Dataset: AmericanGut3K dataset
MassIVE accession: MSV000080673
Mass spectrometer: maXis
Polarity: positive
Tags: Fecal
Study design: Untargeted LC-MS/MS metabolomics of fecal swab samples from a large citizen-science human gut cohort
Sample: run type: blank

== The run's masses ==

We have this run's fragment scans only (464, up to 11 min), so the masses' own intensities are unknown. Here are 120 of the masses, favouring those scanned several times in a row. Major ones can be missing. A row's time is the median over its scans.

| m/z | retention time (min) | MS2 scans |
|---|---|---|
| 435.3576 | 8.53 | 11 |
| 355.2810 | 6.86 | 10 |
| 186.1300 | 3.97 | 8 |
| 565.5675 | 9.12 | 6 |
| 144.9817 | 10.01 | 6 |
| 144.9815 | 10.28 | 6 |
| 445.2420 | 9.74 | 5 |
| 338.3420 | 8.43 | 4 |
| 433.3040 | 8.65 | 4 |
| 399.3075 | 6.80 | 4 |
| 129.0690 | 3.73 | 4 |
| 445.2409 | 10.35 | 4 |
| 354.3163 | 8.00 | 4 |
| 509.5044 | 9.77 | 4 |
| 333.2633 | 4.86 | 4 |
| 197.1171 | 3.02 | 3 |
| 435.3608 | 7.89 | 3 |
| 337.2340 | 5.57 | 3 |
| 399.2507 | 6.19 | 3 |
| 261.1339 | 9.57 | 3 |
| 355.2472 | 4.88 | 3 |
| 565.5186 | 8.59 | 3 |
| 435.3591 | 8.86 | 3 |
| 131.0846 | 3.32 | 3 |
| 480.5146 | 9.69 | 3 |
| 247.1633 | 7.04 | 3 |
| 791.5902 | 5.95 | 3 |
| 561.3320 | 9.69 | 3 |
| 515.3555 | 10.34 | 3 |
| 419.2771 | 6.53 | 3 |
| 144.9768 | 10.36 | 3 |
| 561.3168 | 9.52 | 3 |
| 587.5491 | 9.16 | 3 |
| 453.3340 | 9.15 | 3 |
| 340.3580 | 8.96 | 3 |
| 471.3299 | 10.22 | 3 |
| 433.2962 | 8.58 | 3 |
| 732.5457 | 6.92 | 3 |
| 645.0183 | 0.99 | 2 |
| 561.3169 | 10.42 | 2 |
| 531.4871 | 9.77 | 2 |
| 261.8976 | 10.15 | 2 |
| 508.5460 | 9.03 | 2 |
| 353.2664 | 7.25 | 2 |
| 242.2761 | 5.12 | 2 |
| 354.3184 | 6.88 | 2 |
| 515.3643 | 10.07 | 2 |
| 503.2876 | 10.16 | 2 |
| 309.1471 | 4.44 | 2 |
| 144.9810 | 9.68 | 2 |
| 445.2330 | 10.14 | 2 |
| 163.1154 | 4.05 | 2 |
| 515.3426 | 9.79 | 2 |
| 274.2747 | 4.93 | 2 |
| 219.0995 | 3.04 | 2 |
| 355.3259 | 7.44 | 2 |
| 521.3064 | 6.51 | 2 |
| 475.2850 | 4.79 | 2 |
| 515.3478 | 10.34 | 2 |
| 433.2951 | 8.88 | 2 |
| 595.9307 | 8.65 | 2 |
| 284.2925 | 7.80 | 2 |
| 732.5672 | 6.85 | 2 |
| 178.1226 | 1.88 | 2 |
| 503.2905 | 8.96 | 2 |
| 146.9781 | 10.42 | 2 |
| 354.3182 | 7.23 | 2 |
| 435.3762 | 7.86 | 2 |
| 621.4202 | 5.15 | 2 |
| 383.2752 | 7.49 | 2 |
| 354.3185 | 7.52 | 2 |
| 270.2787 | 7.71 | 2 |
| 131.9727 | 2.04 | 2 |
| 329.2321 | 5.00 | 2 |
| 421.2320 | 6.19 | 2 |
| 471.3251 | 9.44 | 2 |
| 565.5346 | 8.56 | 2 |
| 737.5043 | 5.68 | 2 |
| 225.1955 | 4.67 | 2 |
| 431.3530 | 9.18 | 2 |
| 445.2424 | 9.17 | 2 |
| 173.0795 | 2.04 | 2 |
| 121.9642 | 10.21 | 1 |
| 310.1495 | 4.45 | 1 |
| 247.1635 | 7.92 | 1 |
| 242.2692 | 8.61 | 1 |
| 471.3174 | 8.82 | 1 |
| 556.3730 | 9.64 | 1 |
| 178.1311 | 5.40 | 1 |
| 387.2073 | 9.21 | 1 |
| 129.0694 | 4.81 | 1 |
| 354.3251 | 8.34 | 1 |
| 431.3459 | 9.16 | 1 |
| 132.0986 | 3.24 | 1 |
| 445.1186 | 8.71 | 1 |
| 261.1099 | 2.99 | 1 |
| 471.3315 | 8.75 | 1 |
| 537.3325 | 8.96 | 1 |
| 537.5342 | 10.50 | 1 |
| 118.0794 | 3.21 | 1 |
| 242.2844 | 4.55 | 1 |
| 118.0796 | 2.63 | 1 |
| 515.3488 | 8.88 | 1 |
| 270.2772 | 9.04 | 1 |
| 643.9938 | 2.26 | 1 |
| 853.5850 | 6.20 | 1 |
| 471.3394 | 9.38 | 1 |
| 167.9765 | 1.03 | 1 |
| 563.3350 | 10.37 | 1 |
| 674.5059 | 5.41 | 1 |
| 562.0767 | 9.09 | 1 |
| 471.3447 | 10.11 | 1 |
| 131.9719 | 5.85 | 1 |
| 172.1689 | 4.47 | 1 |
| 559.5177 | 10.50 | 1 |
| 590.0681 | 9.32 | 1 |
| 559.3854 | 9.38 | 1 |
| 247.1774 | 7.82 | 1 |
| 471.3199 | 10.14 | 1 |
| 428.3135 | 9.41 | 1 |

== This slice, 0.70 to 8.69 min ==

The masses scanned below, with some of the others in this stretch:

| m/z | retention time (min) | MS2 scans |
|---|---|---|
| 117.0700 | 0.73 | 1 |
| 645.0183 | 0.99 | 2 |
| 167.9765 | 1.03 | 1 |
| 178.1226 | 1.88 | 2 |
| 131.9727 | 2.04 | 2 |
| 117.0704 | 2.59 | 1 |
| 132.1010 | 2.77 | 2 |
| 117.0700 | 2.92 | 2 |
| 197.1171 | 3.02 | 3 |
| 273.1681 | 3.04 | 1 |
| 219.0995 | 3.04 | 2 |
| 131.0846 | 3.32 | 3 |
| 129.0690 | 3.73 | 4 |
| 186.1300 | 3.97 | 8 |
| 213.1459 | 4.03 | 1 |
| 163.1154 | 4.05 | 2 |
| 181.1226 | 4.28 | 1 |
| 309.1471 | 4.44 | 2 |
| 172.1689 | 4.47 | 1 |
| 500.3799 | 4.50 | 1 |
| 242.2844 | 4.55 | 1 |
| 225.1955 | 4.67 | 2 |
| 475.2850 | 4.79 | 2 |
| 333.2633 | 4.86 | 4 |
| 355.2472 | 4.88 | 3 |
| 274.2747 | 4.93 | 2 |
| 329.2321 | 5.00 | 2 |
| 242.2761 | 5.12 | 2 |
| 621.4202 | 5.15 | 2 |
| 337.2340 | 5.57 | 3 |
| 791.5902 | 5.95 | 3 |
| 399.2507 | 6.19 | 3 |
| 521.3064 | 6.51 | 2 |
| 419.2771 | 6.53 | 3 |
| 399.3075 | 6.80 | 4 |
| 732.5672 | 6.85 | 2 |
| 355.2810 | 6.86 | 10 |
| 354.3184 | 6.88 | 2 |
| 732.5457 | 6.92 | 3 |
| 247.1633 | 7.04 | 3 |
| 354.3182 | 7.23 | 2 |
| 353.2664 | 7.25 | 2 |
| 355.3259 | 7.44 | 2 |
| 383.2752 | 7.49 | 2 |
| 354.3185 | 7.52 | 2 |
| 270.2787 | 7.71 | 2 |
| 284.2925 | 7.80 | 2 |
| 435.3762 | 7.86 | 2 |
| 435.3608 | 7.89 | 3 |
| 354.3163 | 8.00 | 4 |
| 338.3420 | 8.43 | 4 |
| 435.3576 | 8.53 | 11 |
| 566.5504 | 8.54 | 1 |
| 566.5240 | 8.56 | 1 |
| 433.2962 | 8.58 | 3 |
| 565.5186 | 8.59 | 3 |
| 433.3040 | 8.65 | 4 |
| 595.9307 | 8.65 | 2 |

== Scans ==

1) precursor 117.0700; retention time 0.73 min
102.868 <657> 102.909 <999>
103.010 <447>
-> Ion formula probably C9H9+.

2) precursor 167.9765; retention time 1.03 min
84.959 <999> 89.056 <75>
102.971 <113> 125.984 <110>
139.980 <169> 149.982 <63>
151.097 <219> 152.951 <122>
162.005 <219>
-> Likely inorganic or metal-containing ion.

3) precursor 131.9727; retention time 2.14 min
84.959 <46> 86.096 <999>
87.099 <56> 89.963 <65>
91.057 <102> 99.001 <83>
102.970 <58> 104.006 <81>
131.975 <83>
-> Probably not a sample metabolite as such: iron adduct ion, FeC2H6NO2+. A better scan would help confirm this.

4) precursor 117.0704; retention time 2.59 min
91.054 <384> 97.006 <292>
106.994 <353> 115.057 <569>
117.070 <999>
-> Ion formula probably C9H9+. A better scan would help confirm this.

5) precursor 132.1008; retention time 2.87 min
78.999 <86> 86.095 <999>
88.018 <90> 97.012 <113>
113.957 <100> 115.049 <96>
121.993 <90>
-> Neutral losses: CH2O2 to 86.095.

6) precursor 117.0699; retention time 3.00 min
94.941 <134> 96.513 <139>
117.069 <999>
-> Ion formula probably C9H9+. A better scan would help confirm this.

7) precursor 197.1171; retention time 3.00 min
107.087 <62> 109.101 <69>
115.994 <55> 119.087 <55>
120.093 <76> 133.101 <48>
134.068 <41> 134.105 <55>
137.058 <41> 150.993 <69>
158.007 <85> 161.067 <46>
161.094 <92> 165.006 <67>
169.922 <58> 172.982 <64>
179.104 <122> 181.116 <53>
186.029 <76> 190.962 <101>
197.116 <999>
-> Ion C11H17O3+, likely [M+H]+ of C11H16O3; structure open.

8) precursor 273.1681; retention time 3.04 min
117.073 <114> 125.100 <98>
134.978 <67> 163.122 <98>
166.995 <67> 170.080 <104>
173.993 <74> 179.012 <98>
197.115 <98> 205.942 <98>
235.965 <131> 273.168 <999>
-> Ion formula probably C12H26NaO5+. A better scan would help confirm this.

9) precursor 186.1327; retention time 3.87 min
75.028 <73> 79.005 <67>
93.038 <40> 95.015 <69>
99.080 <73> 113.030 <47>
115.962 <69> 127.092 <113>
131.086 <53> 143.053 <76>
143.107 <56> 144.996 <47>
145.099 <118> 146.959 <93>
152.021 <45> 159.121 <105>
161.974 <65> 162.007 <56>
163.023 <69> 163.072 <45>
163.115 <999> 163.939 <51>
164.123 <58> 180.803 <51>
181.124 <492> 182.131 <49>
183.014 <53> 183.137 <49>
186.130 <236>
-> Neutral losses: HCN to 159.121.

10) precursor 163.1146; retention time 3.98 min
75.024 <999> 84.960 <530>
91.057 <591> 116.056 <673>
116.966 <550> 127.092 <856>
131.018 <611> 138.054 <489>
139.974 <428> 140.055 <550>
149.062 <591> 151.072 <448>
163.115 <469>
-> Ion formula probably C8H19OS+. A better scan would help confirm this. Some main peaks are unassigned, so the spectrum may be mixed.

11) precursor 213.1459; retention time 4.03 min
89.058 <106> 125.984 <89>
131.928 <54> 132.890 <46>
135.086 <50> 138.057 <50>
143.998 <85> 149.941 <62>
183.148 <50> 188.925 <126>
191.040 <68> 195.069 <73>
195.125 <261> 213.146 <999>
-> Composition C10H22NaO3+; not identified further. Another ion of the same compound would help confirm this.

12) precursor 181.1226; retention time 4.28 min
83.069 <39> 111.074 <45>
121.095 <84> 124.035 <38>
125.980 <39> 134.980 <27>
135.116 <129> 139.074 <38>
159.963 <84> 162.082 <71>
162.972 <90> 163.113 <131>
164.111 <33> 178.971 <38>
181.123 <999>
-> Ion C11H17O2+, likely [M+H]+ of C11H16O2; structure open.

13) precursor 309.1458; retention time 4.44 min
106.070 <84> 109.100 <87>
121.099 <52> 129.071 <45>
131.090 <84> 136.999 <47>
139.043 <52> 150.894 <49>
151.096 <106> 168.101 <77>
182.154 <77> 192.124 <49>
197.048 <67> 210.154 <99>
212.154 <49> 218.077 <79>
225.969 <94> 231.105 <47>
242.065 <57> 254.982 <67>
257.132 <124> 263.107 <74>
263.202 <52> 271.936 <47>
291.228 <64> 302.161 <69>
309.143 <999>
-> Ion formula probably C18H22NaO3+. Another ion of the same compound would help confirm this.

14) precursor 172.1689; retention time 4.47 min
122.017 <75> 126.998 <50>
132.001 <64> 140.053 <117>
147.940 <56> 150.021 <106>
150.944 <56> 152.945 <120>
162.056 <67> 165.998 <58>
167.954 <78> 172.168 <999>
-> Ion formula probably C10H22NO+. A better scan would help confirm this.

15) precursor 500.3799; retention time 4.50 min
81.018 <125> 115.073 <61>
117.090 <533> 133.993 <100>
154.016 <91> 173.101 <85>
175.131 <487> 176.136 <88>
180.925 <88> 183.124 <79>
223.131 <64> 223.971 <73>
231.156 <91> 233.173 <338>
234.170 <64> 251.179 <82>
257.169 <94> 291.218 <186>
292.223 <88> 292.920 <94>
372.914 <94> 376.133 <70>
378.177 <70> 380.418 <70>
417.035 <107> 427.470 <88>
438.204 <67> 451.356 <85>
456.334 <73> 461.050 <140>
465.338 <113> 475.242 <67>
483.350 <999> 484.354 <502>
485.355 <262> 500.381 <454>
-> Tentatively PPG (8), CC(O)COC(C)COC(C)COC(C)COC(C)COC(C)COC(C)COC(C)CO (C24H50O9, [M+NH4]+). Likely class: Organooxygen compounds.
Ranked candidates for C24H50O9 [M+NH4]+:
- PPG (8), CC(O)COC(C)COC(C)COC(C)COC(C)COC(C)COC(C)COC(C)CO 51%
- not listed 49%
Annotated peaks:
- 117.090 C6H13O2+
- 223.131 C13H19O3+
- 233.173 C12H25O4+
- 234.170 C11H24NO4+
- 251.179 C19H23+
- 465.338 C24H49O8+ (loss of H2O + NH3)
- 483.350 C24H51O9+ (loss of NH3)
- 500.381 precursor

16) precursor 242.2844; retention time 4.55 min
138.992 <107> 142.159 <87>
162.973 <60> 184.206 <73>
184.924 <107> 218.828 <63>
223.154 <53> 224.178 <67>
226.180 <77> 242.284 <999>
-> Composition C16H36N+; not identified further.

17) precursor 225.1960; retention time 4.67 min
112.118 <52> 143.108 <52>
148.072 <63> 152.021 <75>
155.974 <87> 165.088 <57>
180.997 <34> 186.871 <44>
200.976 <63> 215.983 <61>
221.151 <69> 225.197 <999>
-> Ion formula probably C13H25N2O+. A better scan would help confirm this.

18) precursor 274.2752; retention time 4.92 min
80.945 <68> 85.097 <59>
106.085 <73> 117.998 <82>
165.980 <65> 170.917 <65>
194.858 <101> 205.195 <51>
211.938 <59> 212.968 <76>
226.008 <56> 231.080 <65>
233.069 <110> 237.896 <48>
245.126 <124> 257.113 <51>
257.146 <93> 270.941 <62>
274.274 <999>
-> Ion formula probably C16H36NO2+. A better scan would help confirm this.

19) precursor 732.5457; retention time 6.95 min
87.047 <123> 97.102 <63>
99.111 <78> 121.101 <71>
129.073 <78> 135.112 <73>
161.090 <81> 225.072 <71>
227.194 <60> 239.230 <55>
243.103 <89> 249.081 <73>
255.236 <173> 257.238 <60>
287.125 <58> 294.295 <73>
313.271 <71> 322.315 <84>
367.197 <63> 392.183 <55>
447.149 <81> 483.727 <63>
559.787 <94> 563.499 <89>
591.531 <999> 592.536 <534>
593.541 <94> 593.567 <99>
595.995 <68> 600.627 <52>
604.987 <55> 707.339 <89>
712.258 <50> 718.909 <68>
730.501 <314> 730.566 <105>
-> By mass alone: 135.112 C5H15N2O2+, 121.101 C9H13+, 97.102 C7H13+.

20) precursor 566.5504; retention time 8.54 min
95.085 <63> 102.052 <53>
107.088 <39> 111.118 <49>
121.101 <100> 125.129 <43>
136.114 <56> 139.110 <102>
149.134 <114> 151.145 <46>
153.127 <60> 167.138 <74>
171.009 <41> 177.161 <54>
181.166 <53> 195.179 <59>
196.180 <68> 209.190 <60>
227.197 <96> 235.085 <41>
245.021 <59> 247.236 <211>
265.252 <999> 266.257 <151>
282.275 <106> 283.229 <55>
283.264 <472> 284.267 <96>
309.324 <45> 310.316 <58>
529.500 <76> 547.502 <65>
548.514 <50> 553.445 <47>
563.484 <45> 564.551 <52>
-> Ion C36H72NO3+, likely [M+NH4]+ of C36H68O3; structure open. Likely class: Fatty Acyls.
Annotated peaks:
- 95.085 C7H11+
- 121.101 C9H13+
- 153.127 C10H17O+
- 209.190 C14H25O+
- 265.252 C18H33O+
- 283.264 C18H35O2+

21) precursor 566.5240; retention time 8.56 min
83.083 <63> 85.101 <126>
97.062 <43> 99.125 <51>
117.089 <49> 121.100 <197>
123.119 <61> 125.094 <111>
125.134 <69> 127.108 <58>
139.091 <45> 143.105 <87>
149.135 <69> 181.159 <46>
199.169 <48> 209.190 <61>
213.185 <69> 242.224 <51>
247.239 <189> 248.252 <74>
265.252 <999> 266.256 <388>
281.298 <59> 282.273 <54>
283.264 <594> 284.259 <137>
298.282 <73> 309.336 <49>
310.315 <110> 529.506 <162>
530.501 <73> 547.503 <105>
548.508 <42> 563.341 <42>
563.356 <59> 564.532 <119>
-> Ion formula probably C36H69O4+. The selected precursor is its M+1 isotope peak.

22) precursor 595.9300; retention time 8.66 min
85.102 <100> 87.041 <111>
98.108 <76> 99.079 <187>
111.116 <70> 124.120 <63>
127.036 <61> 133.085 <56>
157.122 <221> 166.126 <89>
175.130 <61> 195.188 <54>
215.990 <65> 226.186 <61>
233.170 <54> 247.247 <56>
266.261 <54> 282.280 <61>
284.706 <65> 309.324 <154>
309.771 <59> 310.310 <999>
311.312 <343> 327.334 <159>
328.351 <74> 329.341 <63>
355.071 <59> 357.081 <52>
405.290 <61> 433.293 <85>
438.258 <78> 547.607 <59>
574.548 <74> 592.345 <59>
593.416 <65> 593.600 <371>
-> By mass alone: 111.116 C8H15+, 85.102 C6H13+.

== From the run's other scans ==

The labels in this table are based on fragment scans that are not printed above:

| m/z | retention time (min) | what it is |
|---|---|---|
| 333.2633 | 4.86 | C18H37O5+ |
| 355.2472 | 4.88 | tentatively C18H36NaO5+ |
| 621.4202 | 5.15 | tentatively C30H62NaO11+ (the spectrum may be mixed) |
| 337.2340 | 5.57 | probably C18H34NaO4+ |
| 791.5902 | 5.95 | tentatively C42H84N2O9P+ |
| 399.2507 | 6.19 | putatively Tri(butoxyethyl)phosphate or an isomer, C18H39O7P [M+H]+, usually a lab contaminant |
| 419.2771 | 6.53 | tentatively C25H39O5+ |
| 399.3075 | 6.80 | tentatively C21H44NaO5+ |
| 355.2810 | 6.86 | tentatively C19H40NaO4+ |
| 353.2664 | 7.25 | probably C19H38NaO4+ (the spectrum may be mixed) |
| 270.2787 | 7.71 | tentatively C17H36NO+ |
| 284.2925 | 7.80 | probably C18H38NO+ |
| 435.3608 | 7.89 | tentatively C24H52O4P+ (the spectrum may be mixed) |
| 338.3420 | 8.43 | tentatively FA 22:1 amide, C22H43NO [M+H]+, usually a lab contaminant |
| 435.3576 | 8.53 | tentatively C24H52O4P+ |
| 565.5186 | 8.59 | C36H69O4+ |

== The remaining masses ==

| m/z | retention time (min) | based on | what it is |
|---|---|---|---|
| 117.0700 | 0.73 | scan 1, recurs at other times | tentatively C9H9+ (perhaps background, or a peak's tail) |
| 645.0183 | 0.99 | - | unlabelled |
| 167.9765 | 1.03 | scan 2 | probably an inorganic or metal-containing ion |
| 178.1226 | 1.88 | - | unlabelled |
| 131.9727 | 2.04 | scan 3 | probably an iron adduct ion |
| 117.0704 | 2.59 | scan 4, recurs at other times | tentatively C9H9+ (perhaps background, or a peak's tail) |
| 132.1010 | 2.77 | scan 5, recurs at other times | unlabelled (perhaps background, or a peak's tail) |
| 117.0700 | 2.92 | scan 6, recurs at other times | tentatively C9H9+ (perhaps background, or a peak's tail) |
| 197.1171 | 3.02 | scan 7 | probably C11H16O3 [M+H]+ |
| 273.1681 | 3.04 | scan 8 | tentatively C12H26NaO5+ |
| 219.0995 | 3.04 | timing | probably [M+Na]+ of the molecule that gives 197.1171 (C11H16O3) |
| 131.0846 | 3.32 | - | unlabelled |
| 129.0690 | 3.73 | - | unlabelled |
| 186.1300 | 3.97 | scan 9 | unlabelled |
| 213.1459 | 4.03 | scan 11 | probably C10H22NaO3+ |
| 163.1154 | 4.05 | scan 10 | tentatively C8H19OS+ (the spectrum may be mixed) |
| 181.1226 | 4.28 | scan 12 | probably C11H16O2 [M+H]+ |
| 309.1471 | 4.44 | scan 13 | tentatively C18H22NaO3+ |
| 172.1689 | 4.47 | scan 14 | tentatively C10H22NO+ |
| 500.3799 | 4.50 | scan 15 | tentatively PPG (8), C24H50O9 [M+NH4]+, usually a lab contaminant |
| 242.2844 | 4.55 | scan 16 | probably C16H36N+ |
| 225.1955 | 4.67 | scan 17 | tentatively C13H25N2O+ |
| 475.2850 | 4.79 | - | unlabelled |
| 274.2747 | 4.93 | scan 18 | tentatively C16H36NO2+ |
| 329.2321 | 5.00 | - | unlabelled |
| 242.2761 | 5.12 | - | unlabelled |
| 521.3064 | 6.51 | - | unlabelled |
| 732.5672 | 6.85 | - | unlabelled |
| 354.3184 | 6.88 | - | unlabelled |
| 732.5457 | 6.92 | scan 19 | unlabelled |
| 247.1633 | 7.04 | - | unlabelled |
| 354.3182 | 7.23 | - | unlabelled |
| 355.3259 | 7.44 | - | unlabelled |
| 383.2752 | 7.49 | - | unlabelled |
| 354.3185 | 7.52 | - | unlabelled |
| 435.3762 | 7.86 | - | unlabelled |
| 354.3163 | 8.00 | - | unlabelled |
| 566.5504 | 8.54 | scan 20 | probably C36H68O3 [M+NH4]+ |
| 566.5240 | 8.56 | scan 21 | perhaps an isotope peak of C36H69O4+ |
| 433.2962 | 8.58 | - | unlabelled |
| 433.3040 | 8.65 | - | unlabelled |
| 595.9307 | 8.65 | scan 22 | unlabelled |

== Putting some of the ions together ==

- At 3.02 min, 2 masses probably come from one molecule, C11H16O3: 197.1171 [M+H]+ and 219.0995 [M+Na]+.